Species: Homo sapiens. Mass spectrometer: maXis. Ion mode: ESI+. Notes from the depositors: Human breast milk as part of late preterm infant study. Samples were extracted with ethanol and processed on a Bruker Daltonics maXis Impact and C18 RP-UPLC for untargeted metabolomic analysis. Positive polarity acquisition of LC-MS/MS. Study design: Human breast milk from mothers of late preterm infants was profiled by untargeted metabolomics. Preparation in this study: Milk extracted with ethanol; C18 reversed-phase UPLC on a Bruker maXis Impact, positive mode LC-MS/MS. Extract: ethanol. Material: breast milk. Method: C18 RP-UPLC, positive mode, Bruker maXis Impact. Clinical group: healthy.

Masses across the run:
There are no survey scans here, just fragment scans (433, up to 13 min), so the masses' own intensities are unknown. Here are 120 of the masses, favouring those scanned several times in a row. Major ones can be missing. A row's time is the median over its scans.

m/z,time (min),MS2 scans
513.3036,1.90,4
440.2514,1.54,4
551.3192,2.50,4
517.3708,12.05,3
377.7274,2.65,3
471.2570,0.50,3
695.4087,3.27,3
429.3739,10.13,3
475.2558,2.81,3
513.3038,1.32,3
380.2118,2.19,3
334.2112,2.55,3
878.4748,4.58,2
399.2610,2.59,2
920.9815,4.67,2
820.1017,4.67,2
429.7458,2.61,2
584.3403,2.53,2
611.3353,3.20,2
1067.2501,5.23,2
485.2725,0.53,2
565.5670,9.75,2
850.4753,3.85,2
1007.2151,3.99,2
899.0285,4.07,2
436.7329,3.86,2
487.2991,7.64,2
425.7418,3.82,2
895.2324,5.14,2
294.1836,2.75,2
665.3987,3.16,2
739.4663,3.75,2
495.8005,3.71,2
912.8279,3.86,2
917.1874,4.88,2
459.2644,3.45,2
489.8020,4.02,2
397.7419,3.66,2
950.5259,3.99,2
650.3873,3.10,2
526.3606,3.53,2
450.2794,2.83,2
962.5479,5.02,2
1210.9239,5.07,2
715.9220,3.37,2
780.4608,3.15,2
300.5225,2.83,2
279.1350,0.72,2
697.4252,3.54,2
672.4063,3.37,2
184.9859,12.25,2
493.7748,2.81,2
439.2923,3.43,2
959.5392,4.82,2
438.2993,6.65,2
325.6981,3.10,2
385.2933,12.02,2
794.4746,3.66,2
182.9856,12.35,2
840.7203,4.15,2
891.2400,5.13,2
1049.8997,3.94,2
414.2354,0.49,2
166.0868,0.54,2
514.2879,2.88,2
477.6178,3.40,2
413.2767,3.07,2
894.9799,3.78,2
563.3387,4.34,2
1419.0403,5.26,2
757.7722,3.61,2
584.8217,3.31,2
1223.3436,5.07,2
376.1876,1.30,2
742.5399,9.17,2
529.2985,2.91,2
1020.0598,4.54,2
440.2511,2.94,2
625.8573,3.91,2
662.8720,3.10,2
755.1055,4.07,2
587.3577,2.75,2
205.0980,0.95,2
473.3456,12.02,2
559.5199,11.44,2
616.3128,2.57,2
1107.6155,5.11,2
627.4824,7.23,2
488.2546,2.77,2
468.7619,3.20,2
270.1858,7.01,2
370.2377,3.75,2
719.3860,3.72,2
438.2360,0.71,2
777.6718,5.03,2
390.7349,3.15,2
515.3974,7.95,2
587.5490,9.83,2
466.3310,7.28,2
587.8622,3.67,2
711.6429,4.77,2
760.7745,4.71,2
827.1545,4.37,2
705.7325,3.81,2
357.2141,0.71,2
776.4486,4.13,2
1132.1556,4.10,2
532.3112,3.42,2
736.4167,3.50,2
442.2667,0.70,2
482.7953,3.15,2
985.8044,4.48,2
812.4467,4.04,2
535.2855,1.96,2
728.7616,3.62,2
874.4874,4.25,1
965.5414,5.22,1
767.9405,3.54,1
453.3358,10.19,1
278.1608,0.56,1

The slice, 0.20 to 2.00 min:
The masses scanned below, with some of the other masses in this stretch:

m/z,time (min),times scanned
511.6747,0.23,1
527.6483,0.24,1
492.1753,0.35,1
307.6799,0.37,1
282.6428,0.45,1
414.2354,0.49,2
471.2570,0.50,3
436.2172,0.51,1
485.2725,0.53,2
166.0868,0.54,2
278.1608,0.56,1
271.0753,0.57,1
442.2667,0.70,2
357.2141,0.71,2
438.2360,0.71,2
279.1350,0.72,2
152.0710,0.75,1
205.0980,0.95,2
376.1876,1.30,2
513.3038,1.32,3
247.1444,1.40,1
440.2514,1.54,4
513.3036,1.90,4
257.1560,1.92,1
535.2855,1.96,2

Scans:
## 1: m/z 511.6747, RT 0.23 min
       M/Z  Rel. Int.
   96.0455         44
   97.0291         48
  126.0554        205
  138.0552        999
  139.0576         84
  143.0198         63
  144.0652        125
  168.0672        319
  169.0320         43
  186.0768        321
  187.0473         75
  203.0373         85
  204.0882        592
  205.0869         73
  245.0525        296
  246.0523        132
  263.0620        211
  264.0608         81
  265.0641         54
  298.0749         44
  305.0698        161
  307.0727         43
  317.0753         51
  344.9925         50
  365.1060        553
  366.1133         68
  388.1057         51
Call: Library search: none. No confident formula. Low-mass fragments fit 138.0552 C7H8NO2+, 126.0554 C6H8NO2+.

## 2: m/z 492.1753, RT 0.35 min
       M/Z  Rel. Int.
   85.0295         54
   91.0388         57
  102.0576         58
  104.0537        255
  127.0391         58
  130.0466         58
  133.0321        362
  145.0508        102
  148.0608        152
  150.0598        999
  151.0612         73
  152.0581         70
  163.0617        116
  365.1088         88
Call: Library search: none. No confident formula. Low-mass fragments fit 127.0391 C6H7O3+, 91.0388 C3H7O3+.

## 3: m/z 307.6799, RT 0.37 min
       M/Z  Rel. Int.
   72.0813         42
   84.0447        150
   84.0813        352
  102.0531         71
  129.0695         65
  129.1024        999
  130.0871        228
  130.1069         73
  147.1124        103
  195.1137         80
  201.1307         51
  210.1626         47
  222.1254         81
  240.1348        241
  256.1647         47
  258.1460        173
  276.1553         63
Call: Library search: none. No confident formula. Low-mass fragments fit 84.0813 C5H10N+, 84.0447 C4H6NO+.

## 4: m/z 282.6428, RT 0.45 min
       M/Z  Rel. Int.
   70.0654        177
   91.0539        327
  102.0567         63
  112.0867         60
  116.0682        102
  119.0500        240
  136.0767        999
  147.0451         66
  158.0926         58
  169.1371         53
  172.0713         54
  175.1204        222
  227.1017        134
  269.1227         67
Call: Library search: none. No confident formula. Low-mass fragments fit 70.0654 C4H8N+.

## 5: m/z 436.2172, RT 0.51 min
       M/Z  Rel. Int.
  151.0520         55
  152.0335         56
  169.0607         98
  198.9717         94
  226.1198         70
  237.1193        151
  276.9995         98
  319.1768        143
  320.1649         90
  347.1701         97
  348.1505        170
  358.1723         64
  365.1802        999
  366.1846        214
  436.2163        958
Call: Ion C18H31N5NaO6+, likely [M+Na]+ of C18H31N5O6; structure open. Another ion of the same compound would help confirm this.
Peak formulas, by exact mass: 436.2163 = C18H31N5NaO6+ precursor; 365.1802 = C15H26N4NaO5+ loss of C3H5NO; 347.1701 = C15H24N4NaO4+ loss of C3H7NO2; 319.1768 = C16H23N4O3+; 237.1193 = C7H17N4O5+; 169.0607 = C7H9N2O3+

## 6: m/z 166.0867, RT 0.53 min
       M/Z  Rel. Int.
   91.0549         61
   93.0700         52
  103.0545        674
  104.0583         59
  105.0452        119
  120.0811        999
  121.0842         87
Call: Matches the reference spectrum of Phenylalanine. Formula C9H11NO2, ion [M+H]+, structure NC(Cc1ccccc1)C(=O)O. Belongs to Organic acids and derivatives / Carboxylic acids and derivatives.
Peak formulas, by exact mass: 120.0811 = C8H10N+ phenylalanine immonium; 103.0545 = C8H7+ loss of CH5NO2; 93.0700 = C7H9+ (piece *Cc1ccccc1); 91.0549 = C7H7+ benzyl/tropylium

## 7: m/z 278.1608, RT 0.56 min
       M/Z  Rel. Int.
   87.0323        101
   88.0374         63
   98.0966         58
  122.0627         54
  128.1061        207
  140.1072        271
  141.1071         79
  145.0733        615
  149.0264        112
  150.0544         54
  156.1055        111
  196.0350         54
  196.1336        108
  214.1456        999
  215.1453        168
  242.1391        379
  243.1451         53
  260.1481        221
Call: Ion C12H24NO6+, likely [M+H]+ of C12H23NO6; structure open.

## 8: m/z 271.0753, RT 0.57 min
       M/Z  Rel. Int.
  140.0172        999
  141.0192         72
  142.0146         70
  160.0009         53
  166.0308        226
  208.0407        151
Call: Likely 3-(Cystein-S-yl)paracetamol, CC(=O)Nc1ccc(O)c(SCC(N)C(=O)O)c1 (C11H14N2O4S, [M+H]+). Class: Carboxylic acids and derivatives.
Chance of each structure for C11H14N2O4S [M+H]+: 3-(Cystein-S-yl)paracetamol, CC(=O)Nc1ccc(O)c(SCC(N)C(=O)O)c1: 0.75; something else: 0.25
Peak formulas, by exact mass: 142.0146 = C5H4NO4+; 140.0172 = C6H6NOS+

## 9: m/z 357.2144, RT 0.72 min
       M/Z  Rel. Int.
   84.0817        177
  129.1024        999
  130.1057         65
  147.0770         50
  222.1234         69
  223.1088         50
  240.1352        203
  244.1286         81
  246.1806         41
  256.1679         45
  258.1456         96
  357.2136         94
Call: Composition C16H29N4O5+; not identified further.
Chance of each structure: Glu-Lys-Val, CC(C)C(NC(=O)C(CCCCN)NC(=O)C(N)CCC(=O)O)C(=O)O as [M+H-H2O]+: 0.17; CC(C)C(NC(=O)C(CCCCN)NC(=O)C1CCC(=O)N1)C(=O)O as [M+H]+ (in silico): 0.11; something else: 0.72
Peak formulas, by exact mass: 357.2136 = C16H29N4O5+ precursor; 258.1456 = C11H20N3O4+ loss of C5H9NO; 240.1352 = C11H18N3O3+; 223.1088 = C11H15N2O3+; 147.0770 = C5H11N2O3+; 129.1024 = C6H13N2O+; 84.0817 = C5H10N+

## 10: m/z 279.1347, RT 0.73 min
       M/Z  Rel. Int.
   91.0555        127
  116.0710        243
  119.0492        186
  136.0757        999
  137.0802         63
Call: Level 2: tyrosyl-proline | C14H18N2O4 | [M+H]+ | NC(Cc1ccc(O)cc1)C(=O)N1CCCC1C(=O)O. Compound class: Carboxylic acids and derivatives.
Peak formulas, by exact mass: 136.0757 = C8H10NO+ tyrosine immonium; 119.0492 = C8H7O+; 116.0710 = C5H10NO2+ (piece *N1CCCC1C(=O)O); 91.0555 = C7H7+ benzyl/tropylium

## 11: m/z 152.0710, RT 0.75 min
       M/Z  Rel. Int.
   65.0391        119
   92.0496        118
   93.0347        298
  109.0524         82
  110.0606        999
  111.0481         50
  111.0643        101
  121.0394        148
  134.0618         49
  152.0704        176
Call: Level 2: Acetaminophen | C8H9NO2 | [M+H]+ | CC(=O)Nc1ccc(O)cc1 The spectrum does not separate it from 3-Acetamidophenol (CC(=O)Nc1cccc(O)c1). Compound class: Benzenoids / Phenols.
Peak formulas, by exact mass: 152.0704 = C8H10NO2+ precursor; 110.0606 = C6H8NO+ loss of C2H2O; 93.0347 = C6H5O+ loss of C2H5NO; 92.0496 = C6H6N+ loss of C2H4O2; 65.0391 = C5H5+ loss of C3H5NO2

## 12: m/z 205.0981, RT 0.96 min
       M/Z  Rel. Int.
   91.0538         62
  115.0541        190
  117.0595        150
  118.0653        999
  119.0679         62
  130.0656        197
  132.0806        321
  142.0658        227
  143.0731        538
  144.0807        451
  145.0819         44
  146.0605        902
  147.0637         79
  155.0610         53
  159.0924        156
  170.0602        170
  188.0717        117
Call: [M+H]+ of Tryptophan (C11H12N2O2); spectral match. c1cccc2[nH]cc(CC(N)C(=O)O)c12. Belongs to Organoheterocyclic compounds / Indoles and derivatives.
Peak formulas, by exact mass: 188.0717 = C11H10NO2+ loss of NH3; 170.0602 = C11H8NO+ loss of H2O + NH3; 159.0924 = C10H11N2+ tryptophan immonium; 146.0605 = C9H8NO+ loss of C2H5NO; 144.0807 = C10H10N+ loss of CH3NO2; 143.0731 = C10H9N+•; 142.0658 = C10H8N+ loss of CH5NO2; 132.0806 = C9H10N+ (piece *Cc1c[nH]c2ccccc12); 130.0656 = C9H8N+ indolylmethyl (quinolinium); 118.0653 = C8H8N+ (piece *c1c[nH]c2ccccc12); 115.0541 = C9H7+ loss of C2H6N2O2; 91.0538 = C7H7+

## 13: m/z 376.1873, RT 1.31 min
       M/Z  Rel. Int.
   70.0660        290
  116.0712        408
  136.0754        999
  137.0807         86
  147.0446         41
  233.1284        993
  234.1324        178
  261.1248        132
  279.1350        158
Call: Tentatively Pro-Tyr-Pro, O=C(NC(Cc1ccc(O)cc1)C(=O)N1CCCC1C(=O)O)C1CCCN1 or a related isomer (C19H25N3O5, [M+H]+). Class: Polypeptides.
Peak formulas, by exact mass: 279.1350 = C14H19N2O4+ loss of C5H7NO; 261.1248 = C14H17N2O3+; 233.1284 = C13H17N2O2+; 147.0446 = C9H7O2+; 136.0754 = C8H10NO+; 116.0712 = C5H10NO2+; 70.0660 = C4H8N+

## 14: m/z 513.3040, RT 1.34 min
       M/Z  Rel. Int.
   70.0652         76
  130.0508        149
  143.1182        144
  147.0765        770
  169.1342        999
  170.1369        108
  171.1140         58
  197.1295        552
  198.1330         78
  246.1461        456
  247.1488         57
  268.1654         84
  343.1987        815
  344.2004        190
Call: Ion C23H41N6O7+, likely [M+H]+ of C23H40N6O7; structure open. Class: Polypeptides.
Chance of each structure for C23H40N6O7 [M+H]+: CC(N)C(=O)NC(C(=O)N1CCCC1C(=O)NC(C(=O)NC(CCC(N)=O)C(=O)O)C(C)C)C(C)C (in silico): 0.22; something else: 0.78
Peak formulas, by exact mass: 343.1987 = C15H27N4O5+; 246.1461 = C10H20N3O4+; 197.1295 = C10H17N2O2+; 171.1140 = C8H15N2O2+; 169.1342 = C9H17N2O+; 147.0765 = C5H11N2O3+; 143.1182 = C7H15N2O+; 130.0508 = C5H8NO3+; 70.0652 = C4H8N+

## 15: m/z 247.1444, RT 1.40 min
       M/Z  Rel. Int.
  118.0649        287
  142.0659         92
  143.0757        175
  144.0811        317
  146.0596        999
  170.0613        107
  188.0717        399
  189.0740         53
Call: Composition C14H19N2O2+; not identified further.

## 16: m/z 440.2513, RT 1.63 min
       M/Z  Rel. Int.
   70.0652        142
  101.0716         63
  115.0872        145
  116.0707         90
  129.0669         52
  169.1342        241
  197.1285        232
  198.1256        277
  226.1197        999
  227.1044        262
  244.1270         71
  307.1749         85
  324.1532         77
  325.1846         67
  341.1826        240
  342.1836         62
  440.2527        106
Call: Ion C20H34N5O6+, likely [M+H]+ of C20H33N5O6; structure open. Class: Carboxylic acids and derivatives.
Chance of each structure for C20H33N5O6 [M+H]+: CC(C)C(N)C(=O)N1CCCC1C(=O)NC(CCC(N)=O)C(=O)N1CCCC1C(=O)O (in silico): 0.22; something else: 0.78
Peak formulas, by exact mass: 440.2527 = C20H34N5O6+ precursor; 341.1826 = C15H25N4O5+ loss of C5H9NO; 244.1270 = C5H18N5O6+; 227.1044 = C10H15N2O4+; 197.1285 = C10H17N2O2+; 169.1342 = C9H17N2O+; 129.0669 = C5H9N2O2+; 116.0707 = C5H10NO2+; 115.0872 = C5H11N2O+; 101.0716 = C4H9N2O+; 70.0652 = C4H8N+

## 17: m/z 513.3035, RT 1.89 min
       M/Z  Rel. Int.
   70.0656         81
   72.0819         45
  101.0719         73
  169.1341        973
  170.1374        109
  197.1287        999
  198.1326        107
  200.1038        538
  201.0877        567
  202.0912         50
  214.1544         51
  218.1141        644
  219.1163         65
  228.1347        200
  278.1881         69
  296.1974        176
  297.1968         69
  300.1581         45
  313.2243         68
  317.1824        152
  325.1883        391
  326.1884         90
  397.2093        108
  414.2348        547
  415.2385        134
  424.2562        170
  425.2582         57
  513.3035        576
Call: Ion C23H41N6O7+, likely [M+H]+ of C23H40N6O7; structure open. Class: Polypeptides.
Chance of each structure for C23H40N6O7 [M+H]+: CC(NC(=O)C(CCC(N)=O)NC(=O)C(NC(=O)C1CCCN1C(=O)C(N)C(C)C)C(C)C)C(=O)O (in silico): 0.21; something else: 0.79
Peak formulas, by exact mass: 513.3035 = C23H41N6O7+ precursor; 424.2562 = C20H34N5O5+ loss of C3H7NO2; 414.2348 = C18H32N5O6+ loss of C5H9NO; 397.2093 = C18H29N4O6+; 325.1883 = C15H25N4O4+; 317.1824 = C13H25N4O5+; 313.2243 = C15H29N4O3+; 296.1974 = C15H26N3O3+; 278.1881 = C15H24N3O2+; 228.1347 = C10H18N3O3+; 218.1141 = C8H16N3O4+; 201.0877 = C8H13N2O4+; 200.1038 = C8H14N3O3+; 197.1287 = C10H17N2O2+; 169.1341 = C9H17N2O+; 101.0719 = C4H9N2O+; 72.0819 = C4H10N+; 70.0656 = C4H8N+

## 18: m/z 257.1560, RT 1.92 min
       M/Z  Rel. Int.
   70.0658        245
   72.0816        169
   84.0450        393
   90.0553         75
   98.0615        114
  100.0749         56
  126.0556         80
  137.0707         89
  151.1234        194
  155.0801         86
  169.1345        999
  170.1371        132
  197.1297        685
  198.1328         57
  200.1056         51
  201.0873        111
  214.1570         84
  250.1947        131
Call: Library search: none. No confident formula.

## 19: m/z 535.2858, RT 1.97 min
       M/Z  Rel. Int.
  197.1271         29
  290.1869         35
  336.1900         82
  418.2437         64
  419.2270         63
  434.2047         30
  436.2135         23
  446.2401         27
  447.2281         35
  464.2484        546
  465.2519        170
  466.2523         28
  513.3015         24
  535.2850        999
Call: Elutes with scan 17, and the two masses fit one molecule, C23H40N6O7, as [M+H]+ there and [M+Na]+ here. So this ion is probably C23H40N6NaO7+.
Peak formulas, by exact mass: 535.2850 = C23H40N6NaO7+ precursor; 464.2484 = C20H35N5NaO6+ loss of C3H5NO; 434.2047 = C20H28N5O6+; 418.2437 = C19H33N5NaO4+; 290.1869 = C16H24N3O2+; 197.1271 = C8H18N2NaO2+

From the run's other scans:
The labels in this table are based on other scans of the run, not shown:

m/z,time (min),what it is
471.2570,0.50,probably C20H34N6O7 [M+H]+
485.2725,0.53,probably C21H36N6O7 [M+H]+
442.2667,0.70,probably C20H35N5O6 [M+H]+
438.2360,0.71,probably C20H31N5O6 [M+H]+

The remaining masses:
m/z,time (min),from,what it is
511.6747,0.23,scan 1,no label
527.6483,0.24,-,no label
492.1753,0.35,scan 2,no label
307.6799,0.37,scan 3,no label
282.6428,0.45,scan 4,no label
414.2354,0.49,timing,probably [M+H]+ of the molecule that gives 436.2172 (C18H31N5O6)
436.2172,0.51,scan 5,probably C18H31N5O6 [M+Na]+
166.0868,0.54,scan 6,"putatively Phenylalanine, C9H11NO2 [M+H]+"
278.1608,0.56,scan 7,probably C12H23NO6 [M+H]+
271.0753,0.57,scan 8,"likely 3-(Cystein-S-yl)paracetamol, C11H14N2O4S [M+H]+"
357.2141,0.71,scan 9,C16H29N4O5+
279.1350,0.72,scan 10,"putatively tyrosyl-proline, C14H18N2O4 [M+H]+"
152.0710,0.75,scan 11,"putatively Acetaminophen or an isomer, C8H9NO2 [M+H]+"
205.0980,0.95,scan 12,"putatively Tryptophan, C11H12N2O2 [M+H]+"
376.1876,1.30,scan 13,"tentatively Pro-Tyr-Pro or an isomer, C19H25N3O5 [M+H]+"
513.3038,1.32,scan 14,probably C23H40N6O7 [M+H]+
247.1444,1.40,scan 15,probably C14H19N2O2+
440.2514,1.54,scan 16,probably C20H33N5O6 [M+H]+
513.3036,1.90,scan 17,probably C23H40N6O7 [M+H]+
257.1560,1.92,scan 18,no label
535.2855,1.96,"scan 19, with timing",probably [M+Na]+ of the molecule that gives 513.3036 (C23H40N6O7)

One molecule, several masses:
- At 0.51 min, 2 masses probably come from one molecule, C18H31N5O6: 436.2172 [M+Na]+ and 414.2354 [M+H]+.
- At 1.90 min, 2 masses probably come from one molecule, C23H40N6O7: 513.3036 [M+H]+ and 535.2855 [M+Na]+.